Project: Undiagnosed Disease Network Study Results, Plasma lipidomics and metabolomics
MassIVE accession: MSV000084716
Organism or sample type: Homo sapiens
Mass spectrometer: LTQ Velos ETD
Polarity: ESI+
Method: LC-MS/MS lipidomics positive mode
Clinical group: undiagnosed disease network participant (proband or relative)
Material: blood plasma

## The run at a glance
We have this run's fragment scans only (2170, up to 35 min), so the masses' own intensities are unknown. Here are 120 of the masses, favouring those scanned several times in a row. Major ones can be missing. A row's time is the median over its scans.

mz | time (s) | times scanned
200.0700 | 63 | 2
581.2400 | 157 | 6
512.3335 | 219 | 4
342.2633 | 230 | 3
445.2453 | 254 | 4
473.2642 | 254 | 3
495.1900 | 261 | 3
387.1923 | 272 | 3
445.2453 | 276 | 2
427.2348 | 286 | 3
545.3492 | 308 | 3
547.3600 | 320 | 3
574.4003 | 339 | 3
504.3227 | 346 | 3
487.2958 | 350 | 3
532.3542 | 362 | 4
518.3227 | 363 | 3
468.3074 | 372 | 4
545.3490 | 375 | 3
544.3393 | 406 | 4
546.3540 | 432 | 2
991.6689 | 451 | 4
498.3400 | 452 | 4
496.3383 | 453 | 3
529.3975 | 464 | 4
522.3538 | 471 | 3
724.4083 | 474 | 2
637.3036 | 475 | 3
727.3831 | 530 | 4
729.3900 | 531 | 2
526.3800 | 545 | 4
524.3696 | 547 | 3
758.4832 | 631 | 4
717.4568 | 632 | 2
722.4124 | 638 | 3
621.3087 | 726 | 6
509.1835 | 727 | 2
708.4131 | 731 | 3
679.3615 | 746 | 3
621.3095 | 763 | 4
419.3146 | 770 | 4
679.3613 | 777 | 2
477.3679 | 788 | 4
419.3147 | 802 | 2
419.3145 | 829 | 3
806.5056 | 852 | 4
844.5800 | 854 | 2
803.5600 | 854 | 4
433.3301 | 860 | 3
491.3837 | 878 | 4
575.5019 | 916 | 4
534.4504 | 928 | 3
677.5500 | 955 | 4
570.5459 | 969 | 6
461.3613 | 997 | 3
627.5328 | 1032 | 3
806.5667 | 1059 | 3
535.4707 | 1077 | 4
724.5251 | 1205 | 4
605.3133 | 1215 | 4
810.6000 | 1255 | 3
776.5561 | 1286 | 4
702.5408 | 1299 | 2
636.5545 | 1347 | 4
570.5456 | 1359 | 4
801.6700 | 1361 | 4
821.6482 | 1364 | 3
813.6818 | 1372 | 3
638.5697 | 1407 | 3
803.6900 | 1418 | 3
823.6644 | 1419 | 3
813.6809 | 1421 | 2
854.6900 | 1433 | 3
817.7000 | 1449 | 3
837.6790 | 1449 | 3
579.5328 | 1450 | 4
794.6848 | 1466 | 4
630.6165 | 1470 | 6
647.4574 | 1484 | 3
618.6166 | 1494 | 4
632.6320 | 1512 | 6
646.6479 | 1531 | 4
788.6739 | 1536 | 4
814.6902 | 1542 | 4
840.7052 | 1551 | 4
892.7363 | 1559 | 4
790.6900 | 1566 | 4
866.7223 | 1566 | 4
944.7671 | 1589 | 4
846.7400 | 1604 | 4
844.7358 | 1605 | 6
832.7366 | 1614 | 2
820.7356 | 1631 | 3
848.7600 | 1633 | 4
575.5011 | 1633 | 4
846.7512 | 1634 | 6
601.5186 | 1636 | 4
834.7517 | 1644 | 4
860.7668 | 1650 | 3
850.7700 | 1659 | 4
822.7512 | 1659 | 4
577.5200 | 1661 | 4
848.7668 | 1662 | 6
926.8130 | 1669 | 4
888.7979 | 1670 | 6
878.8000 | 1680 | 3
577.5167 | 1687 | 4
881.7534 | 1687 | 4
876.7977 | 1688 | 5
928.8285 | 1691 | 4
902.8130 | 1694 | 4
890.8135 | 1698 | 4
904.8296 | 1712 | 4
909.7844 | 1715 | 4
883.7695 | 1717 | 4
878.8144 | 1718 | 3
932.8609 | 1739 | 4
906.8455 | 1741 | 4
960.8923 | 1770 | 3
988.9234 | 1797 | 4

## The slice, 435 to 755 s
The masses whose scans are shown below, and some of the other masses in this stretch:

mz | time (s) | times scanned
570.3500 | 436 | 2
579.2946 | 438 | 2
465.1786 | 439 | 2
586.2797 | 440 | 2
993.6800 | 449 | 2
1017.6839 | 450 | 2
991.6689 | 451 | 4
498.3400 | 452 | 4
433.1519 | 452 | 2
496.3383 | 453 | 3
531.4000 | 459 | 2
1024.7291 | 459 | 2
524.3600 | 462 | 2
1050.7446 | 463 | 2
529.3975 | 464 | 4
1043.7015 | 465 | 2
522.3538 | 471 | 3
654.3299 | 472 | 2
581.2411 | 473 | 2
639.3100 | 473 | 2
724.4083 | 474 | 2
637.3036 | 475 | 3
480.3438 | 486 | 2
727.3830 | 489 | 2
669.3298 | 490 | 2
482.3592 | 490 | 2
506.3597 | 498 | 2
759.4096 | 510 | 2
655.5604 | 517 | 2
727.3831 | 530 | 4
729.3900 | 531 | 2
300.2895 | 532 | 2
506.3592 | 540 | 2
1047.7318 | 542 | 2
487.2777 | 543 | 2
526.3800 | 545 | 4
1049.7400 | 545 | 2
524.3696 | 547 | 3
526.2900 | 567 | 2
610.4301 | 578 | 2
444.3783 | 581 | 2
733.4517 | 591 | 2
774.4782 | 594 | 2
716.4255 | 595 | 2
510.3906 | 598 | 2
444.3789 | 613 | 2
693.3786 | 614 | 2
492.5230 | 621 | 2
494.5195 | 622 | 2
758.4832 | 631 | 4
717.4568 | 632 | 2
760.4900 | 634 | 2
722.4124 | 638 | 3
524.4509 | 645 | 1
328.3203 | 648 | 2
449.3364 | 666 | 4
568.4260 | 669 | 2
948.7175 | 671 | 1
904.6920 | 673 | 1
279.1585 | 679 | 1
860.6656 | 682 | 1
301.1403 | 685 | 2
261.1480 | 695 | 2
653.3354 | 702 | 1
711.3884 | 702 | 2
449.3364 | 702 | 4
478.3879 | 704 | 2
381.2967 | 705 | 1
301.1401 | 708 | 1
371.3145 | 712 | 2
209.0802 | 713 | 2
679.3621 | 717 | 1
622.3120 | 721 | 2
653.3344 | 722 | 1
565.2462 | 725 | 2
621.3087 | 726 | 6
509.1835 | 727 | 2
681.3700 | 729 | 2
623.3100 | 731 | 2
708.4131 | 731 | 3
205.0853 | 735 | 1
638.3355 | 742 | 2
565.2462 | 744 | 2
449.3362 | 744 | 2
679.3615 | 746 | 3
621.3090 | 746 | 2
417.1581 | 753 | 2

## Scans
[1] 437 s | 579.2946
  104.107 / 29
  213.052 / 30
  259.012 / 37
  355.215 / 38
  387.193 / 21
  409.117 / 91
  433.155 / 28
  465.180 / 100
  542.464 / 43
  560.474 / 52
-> By mass alone: 104.107 C5H14NO+. Commonly read as 104.107 (choline), though other structures fit. No formula scored well. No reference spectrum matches.

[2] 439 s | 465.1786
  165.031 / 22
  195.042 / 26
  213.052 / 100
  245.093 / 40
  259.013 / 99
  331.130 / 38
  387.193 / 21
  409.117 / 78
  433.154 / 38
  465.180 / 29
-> Neutral losses: CH4O to 433.154, C4H8 to 409.117. Candidate ion formulas, none certain: C20H35O8P2+ 0.65. Top candidate: [M+H]+ of C20H34O8P2. Assuming C20H35O8P2+: fragment formulas: 433.154 C19H31O7P2+, 409.117 C16H27O8P2+, 259.013 C6H13O7P2+, 245.093 C11H18O4P+, 195.042 C6H12O5P+, 165.031 C5H10O4P+. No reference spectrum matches.

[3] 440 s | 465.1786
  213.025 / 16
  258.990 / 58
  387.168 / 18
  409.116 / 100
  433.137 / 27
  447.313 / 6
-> Neutral losses: C4H8 to 409.116. Candidate ion formulas, none certain: C21H29N4O6S+ 0.23. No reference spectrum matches.

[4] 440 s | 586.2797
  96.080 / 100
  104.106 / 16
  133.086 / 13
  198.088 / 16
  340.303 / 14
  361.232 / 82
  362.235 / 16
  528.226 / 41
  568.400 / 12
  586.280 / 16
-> By mass alone: 133.086 C6H13O3+, 104.106 C5H14NO+, 96.080 C6H10N+. Commonly read as 104.106 (choline), though other structures fit. No formula scored well. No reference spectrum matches.

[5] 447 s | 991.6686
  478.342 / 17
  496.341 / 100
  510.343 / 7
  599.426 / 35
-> Ion formula C48H101N2O14P2+; adduct and structure open. This scan alone may not settle the call.
Fragment ions:
  m/z 510.343 C28H48NO7+
  m/z 599.426 C30H64O9P+

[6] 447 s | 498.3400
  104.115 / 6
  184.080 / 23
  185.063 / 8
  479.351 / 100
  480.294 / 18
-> Best ion formula, uncertain: C27H48NO7+. This scan alone may not settle the call. Much of the strong signal is not assigned to this ion.

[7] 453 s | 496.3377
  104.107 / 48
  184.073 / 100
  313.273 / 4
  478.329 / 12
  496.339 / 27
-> [M+H]+ of LPC 16:0, C24H50NO7P (rule-based lipid annotation). The spectrum gives chain length, not branching or attachment site.
Fragment ions:
  m/z 104.107 C5H14NO+
  m/z 184.073 C5H15NO4P+
  m/z 478.329 C24H49NO6P+ (H2O lost)
  m/z 496.339 C24H51NO7P+ (precursor)

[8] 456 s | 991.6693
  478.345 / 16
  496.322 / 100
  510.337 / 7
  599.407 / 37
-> Appears at about the same time as scan 7, and the two masses fit one molecule, C24H50NO7P, as [M+H]+ there and [2M+H]+ here. That would make the ion C48H101N2O14P2+.
Fragment ions:
  m/z 510.337 C35H44NO2+

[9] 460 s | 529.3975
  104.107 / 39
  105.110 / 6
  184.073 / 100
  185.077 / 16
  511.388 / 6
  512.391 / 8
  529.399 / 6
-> By mass alone: 104.107 C5H14NO+. Commonly read as 104.107 (choline), though other structures fit. Candidate ion formulas, none certain: C25H58N2O7P+ 0.17. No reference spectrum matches.

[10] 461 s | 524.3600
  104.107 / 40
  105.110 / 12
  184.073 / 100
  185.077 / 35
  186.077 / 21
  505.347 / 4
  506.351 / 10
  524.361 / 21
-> Ion formula C26H53NO7P+; adduct and structure open. Class: Glycerophospholipids. The selected precursor is its M+2 isotope peak.

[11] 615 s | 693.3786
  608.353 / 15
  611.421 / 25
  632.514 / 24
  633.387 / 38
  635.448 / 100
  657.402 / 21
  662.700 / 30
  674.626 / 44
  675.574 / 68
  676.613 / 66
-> Neutral losses: HCl to 657.402. No formula scored well. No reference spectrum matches.

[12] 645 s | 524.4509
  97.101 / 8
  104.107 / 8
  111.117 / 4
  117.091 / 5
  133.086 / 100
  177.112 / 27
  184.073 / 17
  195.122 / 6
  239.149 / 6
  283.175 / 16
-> Likely formula C28H58O7 ([M+NH4]+, ion C28H62NO7+). Class: Organooxygen compounds.
Fragment ions:
  m/z 97.101 C7H13+
  m/z 111.117 C8H15+
  m/z 117.091 C6H13O2+
  m/z 195.122 C8H19O5+
  m/z 239.149 C10H23O6+
  m/z 283.175 C12H27O7+
Chance of each structure for C28H58O7 [M+NH4]+:
  CCCCCCCCCCCCCCCCOCCOCCOCCOCCOCCOCCO: 0.47
  none of these: 0.53

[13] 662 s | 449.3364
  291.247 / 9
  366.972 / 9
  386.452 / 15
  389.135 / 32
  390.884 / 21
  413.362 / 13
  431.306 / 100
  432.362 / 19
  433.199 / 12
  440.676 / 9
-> Best ion formula, uncertain: C26H45N2O4+. This scan alone may not settle the call.

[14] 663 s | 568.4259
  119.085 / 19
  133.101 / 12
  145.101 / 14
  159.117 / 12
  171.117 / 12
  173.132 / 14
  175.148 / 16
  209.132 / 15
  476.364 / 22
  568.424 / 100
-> By mass alone: 173.132 C13H17+, 171.117 C13H15+, 159.117 C12H15+, 145.101 C11H13+, 133.101 C10H13+, 119.085 C9H11+. Candidate ion formulas, none certain: C36H59NO2P+ 0.44. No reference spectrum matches.

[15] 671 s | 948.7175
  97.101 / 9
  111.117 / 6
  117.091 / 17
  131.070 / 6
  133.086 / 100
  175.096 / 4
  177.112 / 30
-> Tentatively CCCCCCCCCCCCCCCCCCOCCOCCOCCOCCOCCOCCOCCOCCOCCOCCOCCOCCOCCOCCOCCO or a related isomer (C48H98O16, [M+NH4]+). Class: Organooxygen compounds.
Fragment ions:
  m/z 97.101 C7H13+
  m/z 111.117 C8H15+
  m/z 117.091 C6H13O2+
  m/z 131.070 C6H11O3+
  m/z 133.086 C6H13O3+
  m/z 177.112 C8H17O4+

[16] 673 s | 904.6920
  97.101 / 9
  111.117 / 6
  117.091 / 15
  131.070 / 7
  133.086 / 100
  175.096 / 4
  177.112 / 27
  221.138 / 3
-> Tentatively CCCCCCCCCCCCCCCCCCOCCOCCOCCOCCOCCOCCOCCOCCOCCOCCOCCOCCOCCOCCO or a related isomer (C46H94O15, [M+NH4]+).
Fragment ions:
  m/z 97.101 C7H13+
  m/z 111.117 C8H15+
  m/z 117.091 C6H13O2+
  m/z 131.070 C6H11O3+
  m/z 133.086 C6H13O3+
  m/z 177.112 C8H17O4+

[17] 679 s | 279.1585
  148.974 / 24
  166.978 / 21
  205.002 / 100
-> Best ion formula, uncertain: C16H23O4+. Much of the strong signal is not assigned to this ion.

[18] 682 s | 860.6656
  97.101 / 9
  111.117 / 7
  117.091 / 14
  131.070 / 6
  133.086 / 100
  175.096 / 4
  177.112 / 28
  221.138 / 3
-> Tentatively CCCCCCCCCCCCCCCCCCOCCOCCOCCOCCOCCOCCOCCOCCOCCOCCOCCOCCOCCO or a related isomer (C44H90O14, [M+NH4]+). Class: Organooxygen compounds.
Fragment ions:
  m/z 97.101 C7H13+
  m/z 111.117 C8H15+
  m/z 117.091 C6H13O2+
  m/z 131.070 C6H11O3+
  m/z 133.086 C6H13O3+
  m/z 175.096 C8H15O4+
  m/z 177.112 C8H17O4+

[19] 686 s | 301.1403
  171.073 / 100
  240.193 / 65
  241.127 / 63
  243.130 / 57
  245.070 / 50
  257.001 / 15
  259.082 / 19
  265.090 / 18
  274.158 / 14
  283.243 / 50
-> Ion formula C16H22NaO4+; adduct and structure open. This ion alone may not settle the call.

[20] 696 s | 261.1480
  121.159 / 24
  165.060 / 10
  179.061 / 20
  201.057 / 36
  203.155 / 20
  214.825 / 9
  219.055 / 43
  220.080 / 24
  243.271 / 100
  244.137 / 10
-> Best ion formula, uncertain: C16H21O3+. This scan alone may not settle the call. Much of the strong signal is not assigned to this ion.

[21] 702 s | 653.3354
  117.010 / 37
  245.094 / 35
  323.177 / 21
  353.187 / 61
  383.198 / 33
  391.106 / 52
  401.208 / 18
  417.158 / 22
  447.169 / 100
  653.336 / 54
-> Best ion formula, uncertain: C34H55O8P2+.
Fragment ions:
  m/z 245.094 C11H18O4P+
  m/z 323.177 C18H28O3P+
  m/z 353.187 C19H30O4P+
  m/z 383.198 C20H32O5P+
  m/z 391.106 C16H25O7P2+
  m/z 417.158 C19H31O6P2+
  m/z 447.169 C20H33O7P2+
  m/z 653.336 C34H55O8P2+ (precursor)

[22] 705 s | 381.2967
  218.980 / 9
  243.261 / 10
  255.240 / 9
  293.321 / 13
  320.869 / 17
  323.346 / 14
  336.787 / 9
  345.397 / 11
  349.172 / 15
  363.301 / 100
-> Best ion formula, uncertain: C21H42NaO4+. This scan alone may not settle the call.

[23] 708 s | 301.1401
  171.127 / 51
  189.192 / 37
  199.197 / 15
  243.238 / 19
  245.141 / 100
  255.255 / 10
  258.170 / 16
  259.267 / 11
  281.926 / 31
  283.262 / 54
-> Ion formula C16H22NaO4+; adduct and structure open. This scan alone may not settle the call.

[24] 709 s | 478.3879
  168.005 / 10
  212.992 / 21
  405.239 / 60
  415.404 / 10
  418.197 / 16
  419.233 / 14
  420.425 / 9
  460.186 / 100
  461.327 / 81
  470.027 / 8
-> Best ion formula, uncertain: C29H52NO4+. This scan alone may not settle the call. Much of the strong signal is not assigned to this ion.

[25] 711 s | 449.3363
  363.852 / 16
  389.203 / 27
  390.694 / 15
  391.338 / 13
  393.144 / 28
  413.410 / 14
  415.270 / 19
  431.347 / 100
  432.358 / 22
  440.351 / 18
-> Best ion formula, uncertain: C26H45N2O4+. This scan alone may not settle the call. Much of the strong signal is not assigned to this ion.

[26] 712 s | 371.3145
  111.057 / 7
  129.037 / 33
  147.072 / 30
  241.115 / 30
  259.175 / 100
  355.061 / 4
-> Best ion formula, uncertain: C22H43O4+. This scan alone may not settle the call. Much of the strong signal is not assigned to this ion.

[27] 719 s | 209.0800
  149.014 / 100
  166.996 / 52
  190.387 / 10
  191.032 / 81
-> Ion formula C11H13O4+; adduct and structure open. This scan alone may not settle the call. Much of the strong signal is not assigned to this ion.

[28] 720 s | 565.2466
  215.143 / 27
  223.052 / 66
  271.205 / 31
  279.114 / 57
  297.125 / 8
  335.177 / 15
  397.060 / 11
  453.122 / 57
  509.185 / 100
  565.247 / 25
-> Best ion formula, uncertain: C29H43O7P2+.
Fragment ions:
  m/z 215.143 C15H19O+
  m/z 223.052 C11H12O3P+
  m/z 271.205 C19H27O+
  m/z 279.114 C15H20O3P+
  m/z 297.125 C15H22O4P+
  m/z 335.177 C19H28O3P+
  m/z 397.060 C17H19O7P2+ (C12H24 lost)
  m/z 453.122 C21H27O7P2+ (C8H16 lost)
  m/z 509.185 C25H35O7P2+ (C4H8 lost)
  m/z 565.247 C29H43O7P2+ (precursor)

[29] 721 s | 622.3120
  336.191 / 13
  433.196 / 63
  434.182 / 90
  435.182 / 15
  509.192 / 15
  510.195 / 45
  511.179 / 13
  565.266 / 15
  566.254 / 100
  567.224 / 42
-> Ion formula C33H51O7P2+; adduct and structure open. The selected precursor is its M+1 isotope peak.

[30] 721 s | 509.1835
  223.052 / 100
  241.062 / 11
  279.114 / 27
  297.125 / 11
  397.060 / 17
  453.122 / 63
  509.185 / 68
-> Reads as metal adduct ion.

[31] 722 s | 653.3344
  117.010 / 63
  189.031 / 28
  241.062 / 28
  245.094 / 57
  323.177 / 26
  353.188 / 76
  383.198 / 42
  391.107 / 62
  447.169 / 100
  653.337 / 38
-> Best ion formula, uncertain: C34H55O8P2+.
Fragment ions:
  m/z 189.031 C7H10O4P+
  m/z 241.062 C11H14O4P+
  m/z 245.094 C11H18O4P+
  m/z 323.177 C18H28O3P+
  m/z 353.188 C19H30O4P+
  m/z 383.198 C20H32O5P+
  m/z 391.107 C16H25O7P2+
  m/z 447.169 C20H33O7P2+
  m/z 653.337 C34H55O8P2+ (precursor)

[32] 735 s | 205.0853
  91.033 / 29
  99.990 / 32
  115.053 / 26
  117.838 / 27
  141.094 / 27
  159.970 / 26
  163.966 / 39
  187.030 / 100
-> Best ion formula, uncertain: C12H13O3+. This scan alone may not settle the call.

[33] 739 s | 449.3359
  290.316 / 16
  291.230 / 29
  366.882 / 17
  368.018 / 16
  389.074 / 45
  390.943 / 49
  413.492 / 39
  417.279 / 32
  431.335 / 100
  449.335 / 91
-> Best ion formula, uncertain: C26H45N2O4+. This scan alone may not settle the call. Much of the strong signal is not assigned to this ion.

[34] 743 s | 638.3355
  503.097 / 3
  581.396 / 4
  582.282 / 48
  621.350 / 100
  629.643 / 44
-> Best ion formula, uncertain: C33H54NO7P2+. This ion alone may not settle the call. Much of the strong signal is not assigned to this ion.

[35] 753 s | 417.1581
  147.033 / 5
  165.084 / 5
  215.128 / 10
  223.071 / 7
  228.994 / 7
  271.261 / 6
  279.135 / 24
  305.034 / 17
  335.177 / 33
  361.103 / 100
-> Best ion formula, uncertain: C19H31O6P2+. This scan alone may not settle the call. Much of the strong signal is not assigned to this ion.

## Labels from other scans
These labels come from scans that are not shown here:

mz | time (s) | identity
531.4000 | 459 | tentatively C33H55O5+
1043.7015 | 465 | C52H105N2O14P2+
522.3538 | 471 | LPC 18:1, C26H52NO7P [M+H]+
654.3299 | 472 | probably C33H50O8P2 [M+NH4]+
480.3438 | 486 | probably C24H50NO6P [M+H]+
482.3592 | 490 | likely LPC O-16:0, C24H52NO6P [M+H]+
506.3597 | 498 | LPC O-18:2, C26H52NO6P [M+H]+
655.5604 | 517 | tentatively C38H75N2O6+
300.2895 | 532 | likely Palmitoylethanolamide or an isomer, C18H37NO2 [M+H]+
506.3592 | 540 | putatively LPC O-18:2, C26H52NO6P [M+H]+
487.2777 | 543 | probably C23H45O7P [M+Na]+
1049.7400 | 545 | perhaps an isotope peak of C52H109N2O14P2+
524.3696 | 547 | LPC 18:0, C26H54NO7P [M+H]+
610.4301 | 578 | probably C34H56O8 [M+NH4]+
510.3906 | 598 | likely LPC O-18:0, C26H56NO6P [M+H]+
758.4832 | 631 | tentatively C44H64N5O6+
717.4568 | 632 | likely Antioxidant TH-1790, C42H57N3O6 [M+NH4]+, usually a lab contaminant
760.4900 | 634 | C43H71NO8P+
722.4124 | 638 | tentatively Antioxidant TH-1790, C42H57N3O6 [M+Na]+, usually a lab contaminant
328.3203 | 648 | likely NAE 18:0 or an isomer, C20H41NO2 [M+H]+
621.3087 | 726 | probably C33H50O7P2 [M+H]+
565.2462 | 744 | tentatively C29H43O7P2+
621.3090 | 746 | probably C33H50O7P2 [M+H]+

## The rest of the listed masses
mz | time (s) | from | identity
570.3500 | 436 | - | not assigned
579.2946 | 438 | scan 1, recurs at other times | not assigned (perhaps background, or a peak's tail)
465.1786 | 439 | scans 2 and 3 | not assigned
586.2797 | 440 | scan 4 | not assigned
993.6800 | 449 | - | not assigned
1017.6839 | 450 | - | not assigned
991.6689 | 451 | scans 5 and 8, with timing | probably [2M+H]+ of the molecule that gives 496.3383 (LPC 16:0)
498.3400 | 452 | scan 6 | tentatively C27H48NO7+ (the spectrum may be mixed)
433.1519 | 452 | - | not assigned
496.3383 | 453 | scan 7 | LPC 16:0, C24H50NO7P [M+H]+
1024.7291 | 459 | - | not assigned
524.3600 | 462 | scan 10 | perhaps an isotope peak of C26H53NO7P+
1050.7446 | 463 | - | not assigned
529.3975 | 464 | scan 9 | not assigned
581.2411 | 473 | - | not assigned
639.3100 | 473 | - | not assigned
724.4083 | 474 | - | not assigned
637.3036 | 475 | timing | probably [M+H]+ of the molecule that gives 654.3299 (C33H50O8P2)
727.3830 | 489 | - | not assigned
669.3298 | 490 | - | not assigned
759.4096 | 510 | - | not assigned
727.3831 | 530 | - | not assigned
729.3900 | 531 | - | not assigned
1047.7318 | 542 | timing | probably [2M+H]+ of the molecule that gives 524.3696 (LPC 18:0)
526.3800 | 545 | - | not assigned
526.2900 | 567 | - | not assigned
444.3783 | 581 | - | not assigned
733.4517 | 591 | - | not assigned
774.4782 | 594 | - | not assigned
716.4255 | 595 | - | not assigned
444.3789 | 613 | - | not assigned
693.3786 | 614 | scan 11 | not assigned
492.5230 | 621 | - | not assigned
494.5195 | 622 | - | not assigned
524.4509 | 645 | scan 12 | probably C28H58O7 [M+NH4]+
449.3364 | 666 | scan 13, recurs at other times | tentatively C26H45N2O4+ (perhaps background, or a peak's tail)
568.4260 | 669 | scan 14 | not assigned
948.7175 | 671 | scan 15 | tentatively CCCCCCCCCCCCCCCCCCOCCOCCOCCOCCOCCOCCOCCOCCOCCOCCOCCOCCOCCOCCOCCO or an isomer, C48H98O16 [M+NH4]+, usually a lab contaminant
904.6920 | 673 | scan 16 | tentatively CCCCCCCCCCCCCCCCCCOCCOCCOCCOCCOCCOCCOCCOCCOCCOCCOCCOCCOCCOCCO or an isomer, C46H94O15 [M+NH4]+, usually a lab contaminant
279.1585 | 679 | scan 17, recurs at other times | tentatively C16H23O4+ (the spectrum may be mixed) (perhaps background, or a peak's tail)
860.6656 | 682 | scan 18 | tentatively CCCCCCCCCCCCCCCCCCOCCOCCOCCOCCOCCOCCOCCOCCOCCOCCOCCOCCOCCO or an isomer, C44H90O14 [M+NH4]+, usually a lab contaminant
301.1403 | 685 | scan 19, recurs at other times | probably C16H22NaO4+ (perhaps background, or a peak's tail)
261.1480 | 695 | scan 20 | tentatively C16H21O3+ (the spectrum may be mixed)
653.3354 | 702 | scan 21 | tentatively C34H55O8P2+
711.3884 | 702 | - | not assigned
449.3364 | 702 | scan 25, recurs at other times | tentatively C26H45N2O4+ (the spectrum may be mixed) (perhaps background, or a peak's tail)
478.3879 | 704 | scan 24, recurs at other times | tentatively C29H52NO4+ (the spectrum may be mixed) (perhaps background, or a peak's tail)
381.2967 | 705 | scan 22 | tentatively C21H42NaO4+
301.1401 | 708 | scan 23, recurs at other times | probably C16H22NaO4+ (perhaps background, or a peak's tail)
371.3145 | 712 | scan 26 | tentatively C22H43O4+ (the spectrum may be mixed)
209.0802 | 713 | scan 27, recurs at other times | probably C11H13O4+ (the spectrum may be mixed) (perhaps background, or a peak's tail)
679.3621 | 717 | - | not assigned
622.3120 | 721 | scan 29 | perhaps an isotope peak of C33H51O7P2+
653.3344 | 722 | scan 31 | tentatively C34H55O8P2+
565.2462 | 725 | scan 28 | tentatively C29H43O7P2+
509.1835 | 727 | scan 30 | probably a metal adduct ion
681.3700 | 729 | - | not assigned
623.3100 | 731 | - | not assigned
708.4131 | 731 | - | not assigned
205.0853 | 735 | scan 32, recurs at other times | tentatively C12H13O3+ (perhaps background, or a peak's tail)
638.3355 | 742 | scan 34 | tentatively C33H54NO7P2+ (the spectrum may be mixed)
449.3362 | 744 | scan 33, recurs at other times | tentatively C26H45N2O4+ (the spectrum may be mixed) (perhaps background, or a peak's tail)
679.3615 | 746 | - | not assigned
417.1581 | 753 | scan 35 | tentatively C19H31O6P2+ (the spectrum may be mixed)

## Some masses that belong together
- At 453 s, 2 masses probably come from one molecule, LPC 16:0 (C24H50NO7P): 496.3383 [M+H]+ and 991.6689 [2M+H]+.
- At 472 s, 2 masses probably come from one molecule, C33H50O8P2: 654.3299 [M+NH4]+ and 637.3036 [M+H]+.
- At 547 s, 2 masses probably come from one molecule, LPC 18:0 (C26H54NO7P): 524.3696 [M+H]+ and 1047.7318 [2M+H]+.